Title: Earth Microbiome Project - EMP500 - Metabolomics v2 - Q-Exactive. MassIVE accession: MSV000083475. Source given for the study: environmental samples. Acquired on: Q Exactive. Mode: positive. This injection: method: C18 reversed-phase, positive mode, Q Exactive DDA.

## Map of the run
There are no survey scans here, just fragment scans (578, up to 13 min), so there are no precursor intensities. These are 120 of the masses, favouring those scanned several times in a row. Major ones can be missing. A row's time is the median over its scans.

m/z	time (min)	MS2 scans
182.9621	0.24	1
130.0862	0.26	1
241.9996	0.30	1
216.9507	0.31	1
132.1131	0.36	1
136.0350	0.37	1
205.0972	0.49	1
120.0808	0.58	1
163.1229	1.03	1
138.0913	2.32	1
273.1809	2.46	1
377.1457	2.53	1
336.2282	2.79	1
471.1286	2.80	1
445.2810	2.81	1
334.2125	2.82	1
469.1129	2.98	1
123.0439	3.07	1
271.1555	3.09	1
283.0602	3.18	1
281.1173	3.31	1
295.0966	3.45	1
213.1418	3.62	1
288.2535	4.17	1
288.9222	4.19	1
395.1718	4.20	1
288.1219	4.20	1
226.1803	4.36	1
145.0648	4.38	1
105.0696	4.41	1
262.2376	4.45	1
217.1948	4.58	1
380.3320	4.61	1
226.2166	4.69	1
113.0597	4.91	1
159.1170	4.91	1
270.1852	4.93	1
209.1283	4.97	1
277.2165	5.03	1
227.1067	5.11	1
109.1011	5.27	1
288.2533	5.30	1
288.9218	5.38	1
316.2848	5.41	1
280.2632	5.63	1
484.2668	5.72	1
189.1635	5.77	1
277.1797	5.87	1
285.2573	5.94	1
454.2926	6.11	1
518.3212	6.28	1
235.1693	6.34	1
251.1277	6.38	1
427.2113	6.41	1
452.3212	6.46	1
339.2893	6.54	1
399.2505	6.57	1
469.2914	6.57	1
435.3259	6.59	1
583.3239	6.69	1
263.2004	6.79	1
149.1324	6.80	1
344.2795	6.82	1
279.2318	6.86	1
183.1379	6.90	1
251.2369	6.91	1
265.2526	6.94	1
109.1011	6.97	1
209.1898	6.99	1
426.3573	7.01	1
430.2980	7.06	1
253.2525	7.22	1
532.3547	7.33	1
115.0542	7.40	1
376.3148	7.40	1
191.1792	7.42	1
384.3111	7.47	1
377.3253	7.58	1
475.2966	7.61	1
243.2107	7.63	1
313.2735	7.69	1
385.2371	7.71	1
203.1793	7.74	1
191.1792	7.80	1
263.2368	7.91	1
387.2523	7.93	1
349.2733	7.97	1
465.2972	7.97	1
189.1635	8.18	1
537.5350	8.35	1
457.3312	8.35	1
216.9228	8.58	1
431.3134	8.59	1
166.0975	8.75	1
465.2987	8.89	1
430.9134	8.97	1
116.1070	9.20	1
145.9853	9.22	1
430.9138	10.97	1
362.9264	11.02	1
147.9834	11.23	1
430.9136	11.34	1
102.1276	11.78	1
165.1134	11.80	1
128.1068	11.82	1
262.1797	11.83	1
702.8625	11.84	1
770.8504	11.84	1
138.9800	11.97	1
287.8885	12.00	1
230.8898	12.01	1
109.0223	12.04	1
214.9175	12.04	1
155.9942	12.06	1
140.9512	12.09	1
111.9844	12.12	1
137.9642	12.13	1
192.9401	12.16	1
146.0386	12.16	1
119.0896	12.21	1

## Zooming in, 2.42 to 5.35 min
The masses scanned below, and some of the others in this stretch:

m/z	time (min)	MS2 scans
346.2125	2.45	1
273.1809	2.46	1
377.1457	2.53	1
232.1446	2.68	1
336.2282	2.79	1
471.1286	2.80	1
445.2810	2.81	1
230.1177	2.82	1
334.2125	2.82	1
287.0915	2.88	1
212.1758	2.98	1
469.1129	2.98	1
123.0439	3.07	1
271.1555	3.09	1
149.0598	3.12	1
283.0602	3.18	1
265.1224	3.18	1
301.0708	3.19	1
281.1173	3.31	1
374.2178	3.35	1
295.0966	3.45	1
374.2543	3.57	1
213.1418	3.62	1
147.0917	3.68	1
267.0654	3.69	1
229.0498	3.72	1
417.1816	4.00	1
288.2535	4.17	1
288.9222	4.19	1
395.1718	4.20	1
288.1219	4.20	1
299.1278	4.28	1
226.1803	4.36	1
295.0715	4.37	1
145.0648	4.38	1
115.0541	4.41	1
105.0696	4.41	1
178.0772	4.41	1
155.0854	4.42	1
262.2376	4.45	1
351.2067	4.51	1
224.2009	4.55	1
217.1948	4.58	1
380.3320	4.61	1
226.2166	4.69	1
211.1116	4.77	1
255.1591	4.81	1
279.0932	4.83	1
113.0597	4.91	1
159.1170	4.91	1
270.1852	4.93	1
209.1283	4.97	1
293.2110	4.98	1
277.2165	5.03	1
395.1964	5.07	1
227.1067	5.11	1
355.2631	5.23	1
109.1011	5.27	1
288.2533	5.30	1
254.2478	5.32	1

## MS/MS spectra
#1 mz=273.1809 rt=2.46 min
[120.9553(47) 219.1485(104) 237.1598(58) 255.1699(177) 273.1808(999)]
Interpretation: Best ion formula, uncertain: C13H25N2O4+.
Possible structures for C13H24N2O4 [M+H]+ (probability): 1,3-bis(2-hydroxybutyl)-5,5-dimethylimidazolidine-2,4-dione, CCC(O)CN1C(=O)N(CC(O)CC)C(C)(C)C1=O 0.22; CCCN=C1NC2C(CC(C(C)(C)O)C(O)C2O)O1 0.05; not listed 0.73
Peaks: m/z 273.1808 C13H25N2O4+ precursor; m/z 255.1699 C13H23N2O3+ loss of H2O; m/z 237.1598 C13H21N2O2+ loss of 2 H2O; m/z 219.1485 C13H19N2O+ loss of 3 H2O

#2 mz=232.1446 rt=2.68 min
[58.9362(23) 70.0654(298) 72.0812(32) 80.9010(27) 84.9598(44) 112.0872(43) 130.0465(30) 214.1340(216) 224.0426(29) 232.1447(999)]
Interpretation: Best ion formula, uncertain: C13H18N3O+.
Peaks: m/z 232.1447 C13H18N3O+ precursor; m/z 214.1340 C13H16N3+ loss of H2O; m/z 112.0872 C5H10N3+; m/z 72.0812 C4H10N+; m/z 70.0654 C4H8N+

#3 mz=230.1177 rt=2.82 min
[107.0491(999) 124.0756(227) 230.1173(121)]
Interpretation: Composition C14H16NO2+; not identified further.
Peaks: m/z 230.1173 C14H16NO2+ precursor; m/z 124.0756 C7H10NO+; m/z 107.0491 C7H7O+

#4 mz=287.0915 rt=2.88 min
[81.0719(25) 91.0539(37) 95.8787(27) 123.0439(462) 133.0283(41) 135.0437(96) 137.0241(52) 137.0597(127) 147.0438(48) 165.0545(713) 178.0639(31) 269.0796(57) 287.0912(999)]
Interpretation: Likely formula C16H14O5 ([M+H]+, ion C16H15O5+).
Peaks: m/z 287.0912 C16H15O5+ precursor; m/z 165.0545 C9H9O3+; m/z 147.0438 C9H7O2+; m/z 137.0597 C8H9O2+; m/z 137.0241 C7H5O3+; m/z 135.0437 C8H7O2+; m/z 133.0283 C8H5O2+; m/z 123.0439 C7H7O2+; m/z 91.0539 C7H7+

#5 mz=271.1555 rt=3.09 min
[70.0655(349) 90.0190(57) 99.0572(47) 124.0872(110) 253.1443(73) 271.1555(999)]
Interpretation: Precursor loses H2O to 253.1443. Tentative formulas, best first: C15H19N4O+, score 0.59. The first would be C15H18N4O as [M+H]+. Assuming C15H19N4O+: fragment formulas: 253.1443 C15H17N4+, 124.0872 C6H10N3+, 70.0655 C4H8N+. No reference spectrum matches.

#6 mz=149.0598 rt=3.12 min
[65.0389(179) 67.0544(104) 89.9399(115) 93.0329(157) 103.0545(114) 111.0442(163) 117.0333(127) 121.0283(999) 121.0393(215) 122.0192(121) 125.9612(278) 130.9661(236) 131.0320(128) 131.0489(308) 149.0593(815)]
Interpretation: Likely formula C9H8O2 ([M+H]+, ion C9H9O2+).
Peaks: m/z 149.0593 C9H9O2+ precursor; m/z 131.0489 C9H7O+ loss of H2O; m/z 121.0283 C7H5O2+ loss of C2H4; m/z 117.0333 C8H5O+ loss of CH4O; m/z 111.0442 C6H7O2+ loss of C3H2; m/z 103.0545 C8H7+ loss of CH2O2; m/z 93.0329 C6H5O+ loss of C3H4O; m/z 67.0544 C5H7+ loss of C4H2O2; m/z 65.0389 C5H5+ loss of C4H4O2

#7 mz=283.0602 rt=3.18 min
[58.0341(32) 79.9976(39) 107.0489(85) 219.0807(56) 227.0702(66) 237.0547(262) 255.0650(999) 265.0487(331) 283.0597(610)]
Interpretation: Composition C16H11O5+; not identified further.
Peaks: m/z 283.0597 C16H11O5+ precursor; m/z 265.0487 C16H9O4+ loss of H2O; m/z 255.0650 C15H11O4+ loss of CO; m/z 237.0547 C15H9O3+ loss of CH2O2; m/z 227.0702 C14H11O3+ loss of C2O2

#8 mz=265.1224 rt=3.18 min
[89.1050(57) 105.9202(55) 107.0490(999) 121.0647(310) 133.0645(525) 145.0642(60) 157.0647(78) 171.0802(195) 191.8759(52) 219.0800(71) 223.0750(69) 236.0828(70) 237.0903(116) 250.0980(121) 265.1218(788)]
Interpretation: Composition C18H17O2+; not identified further.
Peaks: m/z 265.1218 C18H17O2+ precursor; m/z 250.0980 C17H14O2+•; m/z 237.0903 C16H13O2+ loss of C2H4; m/z 223.0750 C15H11O2+ loss of C3H6; m/z 219.0800 C16H11O+ loss of C2H6O; m/z 171.0802 C12H11O+ loss of C6H6O; m/z 157.0647 C11H9O+; m/z 145.0642 C10H9O+; m/z 133.0645 C9H9O+; m/z 121.0647 C8H9O+; m/z 107.0490 C7H7O+

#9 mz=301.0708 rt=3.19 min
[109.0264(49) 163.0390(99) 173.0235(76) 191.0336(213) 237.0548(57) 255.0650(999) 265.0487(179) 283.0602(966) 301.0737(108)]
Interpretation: Composition C16H13O6+; not identified further.
Peaks: m/z 301.0737 C16H13O6+ precursor; m/z 283.0602 C16H11O5+ loss of H2O; m/z 265.0487 C16H9O4+ loss of 2 H2O; m/z 255.0650 C15H11O4+ loss of CH2O2; m/z 237.0548 C15H9O3+ loss of CH2O2 + H2O; m/z 191.0336 C10H7O4+; m/z 163.0390 C9H7O3+

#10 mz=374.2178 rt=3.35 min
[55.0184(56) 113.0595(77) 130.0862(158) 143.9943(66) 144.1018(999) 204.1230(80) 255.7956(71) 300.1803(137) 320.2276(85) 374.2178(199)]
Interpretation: Low-mass fragments fit 144.1018 C7H14NO2+, 130.0862 C6H12NO2+, 113.0595 C6H9O2+, 55.0184 C3H3O+. Tentative formulas, best first: C19H36NO2S2+, score 0.47; C18H32NO7+, score 0.29. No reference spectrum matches.

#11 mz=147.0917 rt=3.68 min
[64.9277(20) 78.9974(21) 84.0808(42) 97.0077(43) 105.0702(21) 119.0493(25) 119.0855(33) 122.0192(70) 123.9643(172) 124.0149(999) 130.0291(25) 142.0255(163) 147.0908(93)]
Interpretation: Best ion formula, uncertain: C9H11N2+. Another ion of the same compound would help confirm this. Much of the strong signal is not assigned to this ion.

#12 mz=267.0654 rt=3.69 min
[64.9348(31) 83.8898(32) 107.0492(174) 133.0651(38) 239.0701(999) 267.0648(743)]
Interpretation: Composition C16H11O4+; not identified further.
Peaks: m/z 267.0648 C16H11O4+ precursor; m/z 239.0701 C15H11O3+ loss of CO

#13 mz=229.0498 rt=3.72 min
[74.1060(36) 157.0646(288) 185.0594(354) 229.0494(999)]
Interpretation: Composition C13H9O4+; not identified further.
Possible structures for C13H8O4 [M+H]+ (probability): Urolithin, O=c1oc2cc(O)ccc2c2ccc(O)cc12 0.11; not listed 0.89
Peaks: m/z 229.0494 C13H9O4+ precursor; m/z 185.0594 C12H9O2+ loss of CO2; m/z 157.0646 C11H9O+ loss of C2O3

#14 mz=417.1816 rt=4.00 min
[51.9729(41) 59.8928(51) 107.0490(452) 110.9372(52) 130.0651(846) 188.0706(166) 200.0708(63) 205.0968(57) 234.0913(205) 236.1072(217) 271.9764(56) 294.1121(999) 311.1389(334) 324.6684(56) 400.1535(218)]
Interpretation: Likely formula C25H24N2O4 ([M+H]+, ion C25H25N2O4+).
Peaks: m/z 400.1535 C25H22NO4+ loss of NH3; m/z 311.1389 C18H19N2O3+; m/z 294.1121 C18H16NO3+; m/z 236.1072 C16H14NO+; m/z 234.0913 C16H12NO+; m/z 205.0968 C11H13N2O2+; m/z 200.0708 C12H10NO2+; m/z 188.0706 C11H10NO2+; m/z 130.0651 C9H8N+; m/z 107.0490 C7H7O+

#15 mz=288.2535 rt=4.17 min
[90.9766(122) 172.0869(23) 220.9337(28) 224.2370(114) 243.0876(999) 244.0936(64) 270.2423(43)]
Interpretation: Best ion formula, uncertain: C16H34NO3+. Much of the strong signal is not assigned to this ion.

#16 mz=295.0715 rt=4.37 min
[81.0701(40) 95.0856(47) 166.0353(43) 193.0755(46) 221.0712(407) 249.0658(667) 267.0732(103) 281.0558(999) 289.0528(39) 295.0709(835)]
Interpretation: Composition C16H11N2O4+; not identified further.
Peaks: m/z 295.0709 C16H11N2O4+ precursor; m/z 281.0558 C15H9N2O4+ loss of CH2; m/z 249.0658 C15H9N2O2+ loss of CH2O2; m/z 221.0712 C14H9N2O+ loss of C2H2O3; m/z 193.0755 C13H9N2+

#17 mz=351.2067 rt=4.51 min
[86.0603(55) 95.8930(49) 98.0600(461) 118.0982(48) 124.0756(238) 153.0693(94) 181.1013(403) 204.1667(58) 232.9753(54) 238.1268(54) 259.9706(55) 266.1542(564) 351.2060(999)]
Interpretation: Best ion formula, uncertain: C22H27N2O2+.
Peaks: m/z 351.2060 C22H27N2O2+ precursor; m/z 266.1542 C18H20NO+ loss of C4H7NO; m/z 181.1013 C14H13+; m/z 153.0693 C12H9+; m/z 124.0756 C7H10NO+; m/z 98.0600 C5H8NO+; m/z 86.0603 C4H8NO+

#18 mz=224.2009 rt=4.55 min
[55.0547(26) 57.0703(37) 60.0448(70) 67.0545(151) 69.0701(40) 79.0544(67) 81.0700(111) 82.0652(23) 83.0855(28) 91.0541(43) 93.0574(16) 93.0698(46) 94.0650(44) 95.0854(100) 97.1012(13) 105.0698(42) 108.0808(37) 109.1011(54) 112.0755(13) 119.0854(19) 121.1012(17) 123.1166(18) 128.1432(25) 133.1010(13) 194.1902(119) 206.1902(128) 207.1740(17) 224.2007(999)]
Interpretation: Composition C14H26NO+; not identified further.
Peaks: m/z 224.2007 C14H26NO+ precursor; m/z 207.1740 C14H23O+ loss of NH3; m/z 206.1902 C14H24N+ loss of H2O; m/z 194.1902 C13H24N+ loss of CH2O; m/z 128.1432 C8H18N+ loss of C6H8O; m/z 123.1166 C9H15+; m/z 121.1012 C9H13+; m/z 119.0854 C9H11+; m/z 112.0755 C6H10NO+; m/z 109.1011 C8H13+; m/z 108.0808 C7H10N+; m/z 105.0698 C8H9+; m/z 97.1012 C7H13+; m/z 95.0854 C7H11+; m/z 94.0650 C6H8N+; m/z 93.0698 C7H9+; m/z 93.0574 C6H7N+•; m/z 91.0541 C7H7+; m/z 83.0855 C6H11+; m/z 82.0652 C5H8N+; m/z 81.0700 C6H9+; m/z 79.0544 C6H7+; m/z 69.0701 C5H9+; m/z 67.0545 C5H7+; m/z 60.0448 C2H6NO+; m/z 57.0703 C4H9+; m/z 55.0547 C4H7+

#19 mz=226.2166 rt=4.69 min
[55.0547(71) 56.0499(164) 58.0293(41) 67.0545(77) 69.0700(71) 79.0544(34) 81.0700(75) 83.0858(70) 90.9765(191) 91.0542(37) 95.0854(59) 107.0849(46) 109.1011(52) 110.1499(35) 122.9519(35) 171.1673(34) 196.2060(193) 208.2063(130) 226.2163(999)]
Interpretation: Composition C14H28NO+; not identified further.
Peaks: m/z 226.2163 C14H28NO+ precursor; m/z 208.2063 C14H26N+ loss of H2O; m/z 196.2060 C13H26N+ loss of CH2O; m/z 109.1011 C8H13+; m/z 107.0849 C8H11+; m/z 95.0854 C7H11+; m/z 91.0542 C7H7+; m/z 83.0858 C6H11+; m/z 81.0700 C6H9+; m/z 79.0544 C6H7+; m/z 69.0700 C5H9+; m/z 67.0545 C5H7+; m/z 58.0293 C2H4NO+; m/z 56.0499 C3H6N+; m/z 55.0547 C4H7+

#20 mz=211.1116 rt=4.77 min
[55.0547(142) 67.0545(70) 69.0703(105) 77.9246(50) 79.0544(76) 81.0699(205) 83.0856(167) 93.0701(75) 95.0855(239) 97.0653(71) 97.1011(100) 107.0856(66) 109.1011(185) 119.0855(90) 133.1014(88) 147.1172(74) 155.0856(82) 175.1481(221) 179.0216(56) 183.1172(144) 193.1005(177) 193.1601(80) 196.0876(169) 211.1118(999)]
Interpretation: Composition C15H15O+; not identified further.
Peaks: m/z 211.1118 C15H15O+ precursor; m/z 196.0876 C14H12O+•; m/z 193.1005 C15H13+ loss of H2O; m/z 183.1172 C14H15+ loss of CO; m/z 155.0856 C12H11+ loss of C3H4O; m/z 119.0855 C9H11+ loss of C6H4O; m/z 107.0856 C8H11+; m/z 97.0653 C6H9O+; m/z 95.0855 C7H11+; m/z 93.0701 C7H9+; m/z 81.0699 C6H9+; m/z 79.0544 C6H7+; m/z 69.0703 C5H9+; m/z 67.0545 C5H7+; m/z 55.0547 C4H7+

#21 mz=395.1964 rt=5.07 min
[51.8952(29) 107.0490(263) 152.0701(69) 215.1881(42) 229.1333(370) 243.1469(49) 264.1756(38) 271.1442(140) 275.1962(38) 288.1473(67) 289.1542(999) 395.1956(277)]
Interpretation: Likely formula C23H26N2O4 ([M+H]+, ion C23H27N2O4+).
Peaks: m/z 395.1956 C23H27N2O4+ precursor; m/z 289.1542 C16H21N2O3+; m/z 271.1442 C16H19N2O2+; m/z 229.1333 C14H17N2O+; m/z 152.0701 C8H10NO2+; m/z 107.0490 C7H7O+

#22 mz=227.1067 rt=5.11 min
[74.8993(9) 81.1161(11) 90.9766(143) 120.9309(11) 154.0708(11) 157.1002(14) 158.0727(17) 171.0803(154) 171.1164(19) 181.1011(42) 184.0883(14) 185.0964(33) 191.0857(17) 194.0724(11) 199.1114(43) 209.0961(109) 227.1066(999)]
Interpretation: Composition C15H15O2+; not identified further.
Peaks: m/z 227.1066 C15H15O2+ precursor; m/z 209.0961 C15H13O+ loss of H2O; m/z 199.1114 C14H15O+ loss of CO; m/z 191.0857 C15H11+ loss of 2 H2O; m/z 185.0964 C13H13O+ loss of C2H2O; m/z 181.1011 C14H13+ loss of CH2O2; m/z 171.1164 C13H15+ loss of C2O2; m/z 171.0803 C12H11O+ loss of C3H4O; m/z 158.0727 C11H10O+•; m/z 157.1002 C12H13+ loss of C3H2O2

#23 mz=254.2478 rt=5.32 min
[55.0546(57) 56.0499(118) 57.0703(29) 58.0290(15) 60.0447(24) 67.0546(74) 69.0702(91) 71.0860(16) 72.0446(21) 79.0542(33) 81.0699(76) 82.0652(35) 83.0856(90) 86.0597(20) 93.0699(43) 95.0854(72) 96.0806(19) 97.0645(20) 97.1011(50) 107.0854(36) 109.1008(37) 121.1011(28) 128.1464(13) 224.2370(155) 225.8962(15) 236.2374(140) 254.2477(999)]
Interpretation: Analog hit: SPB 18:1;O2 | [M+H-H2O]+ | delta -28.0313 | -C2H4. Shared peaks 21, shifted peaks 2. That gives C16H32NO+. Treat the relationship as a lead only.
Peaks: m/z 254.2477 C16H32NO+ precursor; m/z 236.2374 C16H30N+ loss of H2O; m/z 224.2370 C15H30N+ loss of CH2O; m/z 121.1011 C9H13+; m/z 109.1008 C8H13+; m/z 107.0854 C8H11+; m/z 97.1011 C7H13+; m/z 96.0806 C6H10N+; m/z 95.0854 C7H11+; m/z 93.0699 C7H9+; m/z 86.0597 C4H8NO+; m/z 83.0856 C6H11+; m/z 82.0652 C5H8N+; m/z 81.0699 C6H9+; m/z 79.0542 C6H7+; m/z 72.0446 C3H6NO+; m/z 71.0860 C5H11+; m/z 69.0702 C5H9+; m/z 67.0546 C5H7+; m/z 60.0447 C2H6NO+; m/z 58.0290 C2H4NO+; m/z 57.0703 C4H9+; m/z 56.0499 C3H6N+; m/z 55.0546 C4H7+

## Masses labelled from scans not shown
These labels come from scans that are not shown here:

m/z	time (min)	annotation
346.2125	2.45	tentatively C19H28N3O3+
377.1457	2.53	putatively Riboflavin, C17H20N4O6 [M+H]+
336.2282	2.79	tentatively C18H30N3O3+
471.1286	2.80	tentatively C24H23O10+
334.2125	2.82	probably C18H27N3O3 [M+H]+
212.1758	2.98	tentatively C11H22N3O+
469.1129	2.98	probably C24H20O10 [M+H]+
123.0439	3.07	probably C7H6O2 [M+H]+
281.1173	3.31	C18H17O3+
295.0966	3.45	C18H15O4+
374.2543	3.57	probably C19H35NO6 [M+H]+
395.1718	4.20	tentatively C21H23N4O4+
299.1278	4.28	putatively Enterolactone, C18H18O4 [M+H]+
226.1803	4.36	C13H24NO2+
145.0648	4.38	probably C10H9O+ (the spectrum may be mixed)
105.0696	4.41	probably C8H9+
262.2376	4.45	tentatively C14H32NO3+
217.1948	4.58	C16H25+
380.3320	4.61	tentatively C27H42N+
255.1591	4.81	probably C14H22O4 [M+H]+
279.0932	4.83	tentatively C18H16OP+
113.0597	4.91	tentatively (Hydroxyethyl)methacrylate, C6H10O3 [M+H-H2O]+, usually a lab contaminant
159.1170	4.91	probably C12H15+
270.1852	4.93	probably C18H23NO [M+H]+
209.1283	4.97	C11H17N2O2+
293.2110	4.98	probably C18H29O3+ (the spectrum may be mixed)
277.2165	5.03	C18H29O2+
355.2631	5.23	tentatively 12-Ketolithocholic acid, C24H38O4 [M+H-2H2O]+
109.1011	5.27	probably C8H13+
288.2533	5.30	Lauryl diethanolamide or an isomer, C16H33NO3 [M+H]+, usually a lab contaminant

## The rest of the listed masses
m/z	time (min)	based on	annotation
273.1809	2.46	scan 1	tentatively C13H25N2O4+
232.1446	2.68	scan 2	tentatively C13H18N3O+
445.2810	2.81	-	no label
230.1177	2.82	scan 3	C14H16NO2+
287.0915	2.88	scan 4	probably C16H14O5 [M+H]+
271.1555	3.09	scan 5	no label
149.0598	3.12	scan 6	probably C9H8O2 [M+H]+
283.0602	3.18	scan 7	C16H11O5+
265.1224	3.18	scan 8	C18H17O2+
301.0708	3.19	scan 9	C16H13O6+
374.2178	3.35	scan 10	no label
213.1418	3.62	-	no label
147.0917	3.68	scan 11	tentatively C9H11N2+ (the spectrum may be mixed)
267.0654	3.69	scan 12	C16H11O4+
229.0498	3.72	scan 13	C13H9O4+
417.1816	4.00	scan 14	probably C25H24N2O4 [M+H]+
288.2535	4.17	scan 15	tentatively C16H34NO3+ (the spectrum may be mixed)
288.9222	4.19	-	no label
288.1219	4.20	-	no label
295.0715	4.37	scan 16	C16H11N2O4+
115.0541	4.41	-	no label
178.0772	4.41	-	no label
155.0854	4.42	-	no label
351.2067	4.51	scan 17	tentatively C22H27N2O2+
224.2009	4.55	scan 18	C14H26NO+
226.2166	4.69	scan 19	C14H28NO+
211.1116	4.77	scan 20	C15H15O+
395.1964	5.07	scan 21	probably C23H26N2O4 [M+H]+
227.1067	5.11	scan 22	C15H15O2+
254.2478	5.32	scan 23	C16H32NO+